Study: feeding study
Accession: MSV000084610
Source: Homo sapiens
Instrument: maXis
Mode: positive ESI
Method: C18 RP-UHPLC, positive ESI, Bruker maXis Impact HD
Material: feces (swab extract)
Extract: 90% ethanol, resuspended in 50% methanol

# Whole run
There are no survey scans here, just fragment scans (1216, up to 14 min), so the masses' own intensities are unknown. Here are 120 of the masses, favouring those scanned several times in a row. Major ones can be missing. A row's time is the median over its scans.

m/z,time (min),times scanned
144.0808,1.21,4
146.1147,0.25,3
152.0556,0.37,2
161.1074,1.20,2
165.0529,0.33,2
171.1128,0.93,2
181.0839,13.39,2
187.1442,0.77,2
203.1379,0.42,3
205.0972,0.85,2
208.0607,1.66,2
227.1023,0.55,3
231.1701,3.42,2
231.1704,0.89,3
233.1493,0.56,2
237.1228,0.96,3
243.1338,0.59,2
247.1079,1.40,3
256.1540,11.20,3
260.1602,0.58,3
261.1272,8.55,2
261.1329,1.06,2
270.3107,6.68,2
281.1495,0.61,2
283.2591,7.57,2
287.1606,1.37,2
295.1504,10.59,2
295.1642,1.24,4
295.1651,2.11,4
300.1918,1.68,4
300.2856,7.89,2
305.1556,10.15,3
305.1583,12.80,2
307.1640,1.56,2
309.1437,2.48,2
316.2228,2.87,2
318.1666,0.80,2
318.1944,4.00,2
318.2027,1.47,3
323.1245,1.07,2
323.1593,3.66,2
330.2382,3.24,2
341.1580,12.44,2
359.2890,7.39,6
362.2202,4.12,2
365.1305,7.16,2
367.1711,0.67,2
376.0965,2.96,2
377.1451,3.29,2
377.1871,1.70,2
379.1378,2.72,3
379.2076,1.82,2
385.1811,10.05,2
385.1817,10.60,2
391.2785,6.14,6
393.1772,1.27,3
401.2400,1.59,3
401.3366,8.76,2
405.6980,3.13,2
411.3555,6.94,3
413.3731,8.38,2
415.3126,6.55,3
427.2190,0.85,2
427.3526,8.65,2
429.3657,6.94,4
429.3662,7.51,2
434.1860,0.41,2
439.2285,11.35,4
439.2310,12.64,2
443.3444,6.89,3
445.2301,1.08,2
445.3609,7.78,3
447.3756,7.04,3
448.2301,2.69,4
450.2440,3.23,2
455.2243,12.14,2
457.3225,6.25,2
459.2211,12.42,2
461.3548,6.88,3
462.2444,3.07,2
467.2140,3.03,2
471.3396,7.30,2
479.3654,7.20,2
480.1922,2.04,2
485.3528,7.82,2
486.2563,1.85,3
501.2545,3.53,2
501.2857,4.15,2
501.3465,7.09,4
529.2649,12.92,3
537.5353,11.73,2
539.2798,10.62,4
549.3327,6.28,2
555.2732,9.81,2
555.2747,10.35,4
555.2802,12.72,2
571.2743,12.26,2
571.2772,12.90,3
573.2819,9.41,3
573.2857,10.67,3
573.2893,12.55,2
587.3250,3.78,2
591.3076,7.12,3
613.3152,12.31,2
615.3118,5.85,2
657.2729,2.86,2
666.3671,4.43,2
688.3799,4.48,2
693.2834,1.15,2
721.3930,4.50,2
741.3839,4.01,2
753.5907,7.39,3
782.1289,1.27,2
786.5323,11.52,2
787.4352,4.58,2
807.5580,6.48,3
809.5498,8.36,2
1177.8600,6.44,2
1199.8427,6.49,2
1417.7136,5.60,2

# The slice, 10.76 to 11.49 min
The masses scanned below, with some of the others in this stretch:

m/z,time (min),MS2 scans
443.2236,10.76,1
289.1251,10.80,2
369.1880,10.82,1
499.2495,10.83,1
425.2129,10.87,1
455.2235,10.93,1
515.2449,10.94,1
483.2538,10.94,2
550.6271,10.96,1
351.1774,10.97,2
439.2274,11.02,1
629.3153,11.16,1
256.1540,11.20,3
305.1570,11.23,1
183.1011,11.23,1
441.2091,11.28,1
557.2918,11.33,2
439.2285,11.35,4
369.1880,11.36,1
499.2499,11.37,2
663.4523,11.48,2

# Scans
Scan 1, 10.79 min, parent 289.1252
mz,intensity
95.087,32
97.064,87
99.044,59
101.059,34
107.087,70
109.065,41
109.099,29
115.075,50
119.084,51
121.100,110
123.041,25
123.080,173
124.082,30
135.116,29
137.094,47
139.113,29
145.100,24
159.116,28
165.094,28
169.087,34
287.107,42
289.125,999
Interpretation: Tentative formulas, best first: C11H22NaO7+ 0.19. Small ions: 139.113 C9H15O+, 107.087 C8H11+.

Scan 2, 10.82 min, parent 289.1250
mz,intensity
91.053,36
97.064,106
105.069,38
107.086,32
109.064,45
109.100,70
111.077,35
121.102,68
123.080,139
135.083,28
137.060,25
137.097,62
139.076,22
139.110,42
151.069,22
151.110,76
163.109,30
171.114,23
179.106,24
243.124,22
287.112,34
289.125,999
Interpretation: Tentative formulas, best first: C11H22NaO7+ 0.11. Small ions: 137.097 C9H13O+, 121.102 C9H13+, 107.086 C8H11+.

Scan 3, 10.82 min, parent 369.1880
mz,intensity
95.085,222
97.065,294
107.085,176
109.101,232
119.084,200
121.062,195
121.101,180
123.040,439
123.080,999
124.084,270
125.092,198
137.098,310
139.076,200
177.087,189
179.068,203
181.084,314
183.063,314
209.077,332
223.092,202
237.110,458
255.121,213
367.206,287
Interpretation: Tentative composition C17H30NaO7+. A better scan would help confirm this. Confidence 0.73.
Assigned peaks:
95.085 C7H11+
97.065 C6H9O+
107.085 C8H11+
109.101 C8H13+
121.062 C6H10NaO+
121.101 C9H13+
123.080 C8H11O+
139.076 C8H11O2+
179.068 C8H12NaO3+ (loss of C9H18O4)
181.084 C8H14NaO3+ (loss of C9H16O4)
183.063 C7H12NaO4+ (loss of C10H18O3)
209.077 C9H14NaO4+ (loss of C8H16O3)
223.092 C10H16NaO4+ (loss of C7H14O3)
237.110 C11H18NaO4+ (loss of C6H12O3)

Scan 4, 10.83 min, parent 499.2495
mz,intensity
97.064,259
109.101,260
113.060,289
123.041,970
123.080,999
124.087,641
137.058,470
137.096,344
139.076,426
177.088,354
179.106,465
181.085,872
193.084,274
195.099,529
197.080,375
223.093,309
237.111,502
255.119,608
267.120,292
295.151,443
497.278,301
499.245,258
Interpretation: Tentative composition C23H40NaO10+. Confidence 0.56.
Assigned peaks:
97.064 C6H9O+
109.101 C8H13+
113.060 C6H9O2+
123.041 C5H8NaO2+
123.080 C8H11O+
137.058 C6H10NaO2+
137.096 C9H13O+
139.076 C8H11O2+
177.088 C9H14NaO2+
179.106 C11H15O2+
193.084 C9H14NaO3+
195.099 C9H16NaO3+
197.080 C10H13O4+
223.093 C10H16NaO4+
255.119 C11H20NaO5+
267.120 C12H20NaO5+
295.151 C14H24NaO5+

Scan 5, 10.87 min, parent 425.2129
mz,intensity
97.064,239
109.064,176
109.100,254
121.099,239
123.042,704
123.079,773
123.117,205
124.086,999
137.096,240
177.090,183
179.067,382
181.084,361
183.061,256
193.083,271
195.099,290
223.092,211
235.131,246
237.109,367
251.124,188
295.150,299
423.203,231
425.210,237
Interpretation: Tentative formulas, best first: C20H34NaO8+ 0.09. Small ions: 123.117 C9H15+.

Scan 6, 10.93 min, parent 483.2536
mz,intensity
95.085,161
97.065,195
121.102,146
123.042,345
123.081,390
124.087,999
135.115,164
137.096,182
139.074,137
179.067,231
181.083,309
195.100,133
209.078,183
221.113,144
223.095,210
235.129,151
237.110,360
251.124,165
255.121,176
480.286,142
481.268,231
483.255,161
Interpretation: Small ions: 121.102 C9H13+, 97.065 C6H9O+, 95.085 C7H11+.

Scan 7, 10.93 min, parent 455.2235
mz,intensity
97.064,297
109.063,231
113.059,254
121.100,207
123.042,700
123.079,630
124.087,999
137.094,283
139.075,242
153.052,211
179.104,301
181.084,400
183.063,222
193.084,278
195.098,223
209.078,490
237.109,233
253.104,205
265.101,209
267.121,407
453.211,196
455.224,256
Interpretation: Not annotated.

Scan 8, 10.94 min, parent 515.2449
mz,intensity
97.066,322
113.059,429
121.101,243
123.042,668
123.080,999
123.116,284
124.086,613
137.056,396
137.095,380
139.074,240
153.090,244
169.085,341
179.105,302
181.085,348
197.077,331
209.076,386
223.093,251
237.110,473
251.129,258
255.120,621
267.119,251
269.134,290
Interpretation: Tentative composition C21H35N6O9+. This spectrum alone may not be enough to confirm it. Confidence 0.67.
Assigned peaks:
97.066 C6H9O+
113.059 C6H9O2+
121.101 C9H13+
123.080 C8H11O+
123.116 C9H15+
124.086 C6H10N3+
139.074 C8H11O2+
179.105 C7H11N6+
181.085 C10H13O3+
209.076 C6H13N2O6+

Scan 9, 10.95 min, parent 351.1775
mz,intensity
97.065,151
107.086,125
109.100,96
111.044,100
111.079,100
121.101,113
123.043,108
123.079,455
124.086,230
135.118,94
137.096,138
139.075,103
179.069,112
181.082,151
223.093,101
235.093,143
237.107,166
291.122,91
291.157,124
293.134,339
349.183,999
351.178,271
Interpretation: Tentative composition C17H28NaO6+. A better scan would help confirm this. Confidence 0.59.
Assigned peaks:
97.065 C6H9O+
107.086 C8H11+
109.100 C8H13+
111.044 C6H7O2+
111.079 C7H11O+
121.101 C9H13+
123.043 C5H8NaO2+
123.079 C8H11O+
135.118 C10H15+
137.096 C9H13O+
139.075 C8H11O2+
179.069 C8H12NaO3+ (loss of C9H16O3)
181.082 C8H14NaO3+ (loss of C9H14O3)
223.093 C10H16NaO4+ (loss of C7H12O2)
235.093 C11H16NaO4+ (loss of C6H12O2)
291.122 C14H20NaO5+ (loss of C3H8O)
291.157 C15H24NaO4+ (loss of C2H4O2)
293.134 C14H22NaO5+ (loss of C3H6O)
351.178 precursor

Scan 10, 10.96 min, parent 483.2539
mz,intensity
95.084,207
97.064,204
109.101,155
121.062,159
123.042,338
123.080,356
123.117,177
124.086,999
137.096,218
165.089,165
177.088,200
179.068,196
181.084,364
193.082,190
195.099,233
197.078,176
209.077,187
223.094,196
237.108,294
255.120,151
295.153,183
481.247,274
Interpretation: Small ions: 123.117 C9H15+, 109.101 C8H13+.

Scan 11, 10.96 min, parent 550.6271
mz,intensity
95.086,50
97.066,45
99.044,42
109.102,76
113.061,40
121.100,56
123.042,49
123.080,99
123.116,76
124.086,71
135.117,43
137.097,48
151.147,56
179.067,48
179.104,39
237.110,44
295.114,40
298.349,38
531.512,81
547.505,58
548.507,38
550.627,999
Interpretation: Small ions: 137.097 C9H13O+, 135.117 C10H15+, 113.061 C6H9O2+, 109.102 C8H13+, 95.086 C7H11+.

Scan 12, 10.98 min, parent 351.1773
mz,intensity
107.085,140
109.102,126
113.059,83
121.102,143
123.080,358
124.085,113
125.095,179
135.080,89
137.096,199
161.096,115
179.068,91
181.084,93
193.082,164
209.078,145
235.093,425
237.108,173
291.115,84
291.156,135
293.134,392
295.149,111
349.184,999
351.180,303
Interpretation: Tentative composition C17H28NaO6+. A better scan would help confirm this. Confidence 0.58.
Assigned peaks:
107.085 C8H11+
109.102 C8H13+
113.059 C6H9O2+
121.102 C9H13+
123.080 C8H11O+
135.080 C9H11O+
137.096 C9H13O+
161.096 C11H13O+
179.068 C8H12NaO3+ (loss of C9H16O3)
181.084 C8H14NaO3+ (loss of C9H14O3)
193.082 C9H14NaO3+ (loss of C8H14O3)
209.078 C9H14NaO4+ (loss of C8H14O2)
235.093 C11H16NaO4+ (loss of C6H12O2)
237.108 C11H18NaO4+ (loss of C6H10O2)
291.156 C15H24NaO4+ (loss of C2H4O2)
293.134 C14H22NaO5+ (loss of C3H6O)
295.149 C14H24NaO5+ (loss of C3H4O)
351.180 precursor

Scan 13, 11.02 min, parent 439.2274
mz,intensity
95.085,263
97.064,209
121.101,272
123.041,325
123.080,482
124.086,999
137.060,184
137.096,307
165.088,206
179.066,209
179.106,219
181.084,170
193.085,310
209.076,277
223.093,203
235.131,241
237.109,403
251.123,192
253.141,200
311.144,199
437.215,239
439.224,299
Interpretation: Small ions: 121.101 C9H13+, 95.085 C7H11+.

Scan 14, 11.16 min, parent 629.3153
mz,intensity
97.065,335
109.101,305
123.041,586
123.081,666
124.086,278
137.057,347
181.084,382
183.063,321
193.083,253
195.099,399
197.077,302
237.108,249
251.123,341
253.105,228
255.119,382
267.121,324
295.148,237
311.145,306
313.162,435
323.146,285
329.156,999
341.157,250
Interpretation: Tentative formulas, best first: C29H50NaO13+ 0.11. Small ions: 123.081 C8H11O+.

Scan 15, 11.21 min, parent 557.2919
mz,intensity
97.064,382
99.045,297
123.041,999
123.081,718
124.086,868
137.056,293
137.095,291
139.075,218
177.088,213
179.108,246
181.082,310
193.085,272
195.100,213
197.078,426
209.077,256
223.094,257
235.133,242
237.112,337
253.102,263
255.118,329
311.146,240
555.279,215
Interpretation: No confident match or formula.

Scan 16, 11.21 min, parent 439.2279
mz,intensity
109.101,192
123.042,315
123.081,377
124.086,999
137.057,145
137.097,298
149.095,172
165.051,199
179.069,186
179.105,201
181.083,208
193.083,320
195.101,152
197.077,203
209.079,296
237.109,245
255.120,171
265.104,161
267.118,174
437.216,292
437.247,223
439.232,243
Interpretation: Tentative formulas, best first: C21H36NaO8+ 0.10. Small ions: 137.097 C9H13O+, 109.101 C8H13+.

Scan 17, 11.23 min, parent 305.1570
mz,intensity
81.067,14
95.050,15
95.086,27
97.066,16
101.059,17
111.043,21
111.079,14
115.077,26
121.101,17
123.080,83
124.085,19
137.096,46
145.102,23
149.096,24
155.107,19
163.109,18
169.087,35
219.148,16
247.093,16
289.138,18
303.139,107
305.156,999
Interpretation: Tentative formulas, best first: C12H26NaO7+ 0.11. Small ions: 155.107 C9H15O2+, 121.101 C9H13+, 97.066 C6H9O+, 95.086 C7H11+.

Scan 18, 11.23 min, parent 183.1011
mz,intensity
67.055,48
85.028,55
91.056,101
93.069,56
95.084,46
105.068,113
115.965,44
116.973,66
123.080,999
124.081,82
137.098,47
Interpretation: Tentative composition C10H15O3+. This spectrum alone may not be enough to confirm it. Confidence 0.66.
Assigned peaks:
67.055 C5H7+ (loss of C5H8O3)
85.028 C4H5O2+ (loss of C6H10O)
93.069 C7H9+ (loss of C3H6O3)
123.080 C8H11O+ (loss of C2H4O2)

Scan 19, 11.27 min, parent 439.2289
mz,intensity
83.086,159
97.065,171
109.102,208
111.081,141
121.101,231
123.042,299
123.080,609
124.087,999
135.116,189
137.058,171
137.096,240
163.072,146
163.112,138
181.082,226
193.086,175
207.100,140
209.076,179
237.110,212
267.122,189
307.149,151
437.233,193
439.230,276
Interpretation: Small ions: 121.101 C9H13+, 109.102 C8H13+, 83.086 C6H11+.

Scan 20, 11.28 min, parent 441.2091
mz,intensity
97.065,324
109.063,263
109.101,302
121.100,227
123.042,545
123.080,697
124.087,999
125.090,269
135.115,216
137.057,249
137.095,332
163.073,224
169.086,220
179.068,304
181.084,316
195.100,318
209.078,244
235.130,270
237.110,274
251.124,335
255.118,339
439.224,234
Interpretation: Tentative formulas, best first: C20H34NaO9+ 0.13. Small ions: 109.101 C8H13+.

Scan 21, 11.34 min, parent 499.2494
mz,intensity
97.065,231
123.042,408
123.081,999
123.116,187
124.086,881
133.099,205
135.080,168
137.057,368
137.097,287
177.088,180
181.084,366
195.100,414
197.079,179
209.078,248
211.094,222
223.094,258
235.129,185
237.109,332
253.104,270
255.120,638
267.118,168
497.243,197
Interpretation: Tentative composition C23H40NaO10+. Confidence 0.56.
Assigned peaks:
97.065 C6H9O+
123.042 C5H8NaO2+
123.081 C8H11O+
135.080 C9H11O+
137.057 C6H10NaO2+
137.097 C9H13O+
177.088 C9H14NaO2+
181.084 C8H14NaO3+
195.100 C9H16NaO3+
197.079 C8H14NaO4+
209.078 C9H14NaO4+
211.094 C9H16NaO4+
223.094 C10H16NaO4+
235.129 C12H20NaO3+
237.109 C11H18NaO4+
253.104 C11H18NaO5+
255.120 C11H20NaO5+

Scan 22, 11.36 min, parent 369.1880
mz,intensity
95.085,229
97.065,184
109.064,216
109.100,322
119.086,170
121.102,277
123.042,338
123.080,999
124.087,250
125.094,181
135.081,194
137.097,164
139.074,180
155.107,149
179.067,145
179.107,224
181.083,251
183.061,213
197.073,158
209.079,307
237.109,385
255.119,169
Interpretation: Tentative formulas, best first: C17H30NaO7+ 0.19. Small ions: 155.107 C9H15O2+, 135.081 C9H11O+, 121.102 C9H13+, 119.086 C9H11+, 95.085 C7H11+.

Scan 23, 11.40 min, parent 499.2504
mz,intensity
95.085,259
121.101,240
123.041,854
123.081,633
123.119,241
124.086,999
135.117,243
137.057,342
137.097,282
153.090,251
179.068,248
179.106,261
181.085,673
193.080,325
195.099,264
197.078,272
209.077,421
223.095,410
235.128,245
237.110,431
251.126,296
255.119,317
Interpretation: Tentative composition C23H40NaO10+. Confidence 0.56.
Assigned peaks:
95.085 C7H11+
121.101 C9H13+
123.041 C5H8NaO2+
123.081 C8H11O+
135.117 C10H15+
137.057 C6H10NaO2+
137.097 C9H13O+
179.068 C8H12NaO3+
179.106 C11H15O2+
195.099 C9H16NaO3+
197.078 C8H14NaO4+
209.077 C9H14NaO4+
237.110 C11H18NaO4+
255.119 C11H20NaO5+

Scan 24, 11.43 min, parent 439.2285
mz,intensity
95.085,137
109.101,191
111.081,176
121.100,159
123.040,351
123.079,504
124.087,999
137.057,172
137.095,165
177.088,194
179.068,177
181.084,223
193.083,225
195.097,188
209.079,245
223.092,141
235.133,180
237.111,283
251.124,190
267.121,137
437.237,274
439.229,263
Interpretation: Small ions: 109.101 C8H13+, 95.085 C7H11+.

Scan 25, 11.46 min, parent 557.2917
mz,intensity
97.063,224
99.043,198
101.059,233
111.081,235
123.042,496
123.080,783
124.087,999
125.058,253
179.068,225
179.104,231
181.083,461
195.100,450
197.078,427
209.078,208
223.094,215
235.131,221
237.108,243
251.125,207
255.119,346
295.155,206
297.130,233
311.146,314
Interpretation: Tentative formulas, best first: C26H46NaO11+ 0.12.

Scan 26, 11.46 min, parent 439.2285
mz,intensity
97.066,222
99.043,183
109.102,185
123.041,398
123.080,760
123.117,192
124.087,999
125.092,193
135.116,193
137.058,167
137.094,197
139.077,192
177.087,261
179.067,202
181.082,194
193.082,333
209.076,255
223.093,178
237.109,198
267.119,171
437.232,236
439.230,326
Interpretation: Small ions: 135.116 C10H15+, 123.117 C9H15+, 109.102 C8H13+, 97.066 C6H9O+.

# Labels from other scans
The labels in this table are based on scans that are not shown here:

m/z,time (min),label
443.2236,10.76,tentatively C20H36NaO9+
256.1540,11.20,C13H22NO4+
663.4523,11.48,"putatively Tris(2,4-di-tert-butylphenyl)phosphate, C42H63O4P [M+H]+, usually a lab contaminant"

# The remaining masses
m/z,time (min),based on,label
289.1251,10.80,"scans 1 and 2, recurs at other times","unknown (perhaps background, or a peak's tail)"
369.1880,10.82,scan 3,tentatively C17H30NaO7+
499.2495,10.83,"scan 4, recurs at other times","tentatively C23H40NaO10+ (perhaps background, or a peak's tail)"
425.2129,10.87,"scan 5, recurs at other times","unknown (perhaps background, or a peak's tail)"
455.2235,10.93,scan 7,unknown
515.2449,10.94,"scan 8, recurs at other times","tentatively C21H35N6O9+ (perhaps background, or a peak's tail)"
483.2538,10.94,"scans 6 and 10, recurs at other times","unknown (perhaps background, or a peak's tail)"
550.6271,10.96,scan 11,unknown
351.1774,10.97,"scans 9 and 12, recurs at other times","tentatively C17H28NaO6+ (perhaps background, or a peak's tail)"
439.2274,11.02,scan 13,unknown
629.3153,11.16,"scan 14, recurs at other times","unknown (perhaps background, or a peak's tail)"
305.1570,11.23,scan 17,unknown
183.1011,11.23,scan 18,tentatively C10H15O3+
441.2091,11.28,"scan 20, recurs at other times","unknown (perhaps background, or a peak's tail)"
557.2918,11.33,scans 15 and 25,unknown
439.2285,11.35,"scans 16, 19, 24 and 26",unknown
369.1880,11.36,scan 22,unknown
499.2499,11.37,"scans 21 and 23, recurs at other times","tentatively C23H40NaO10+ (perhaps background, or a peak's tail)"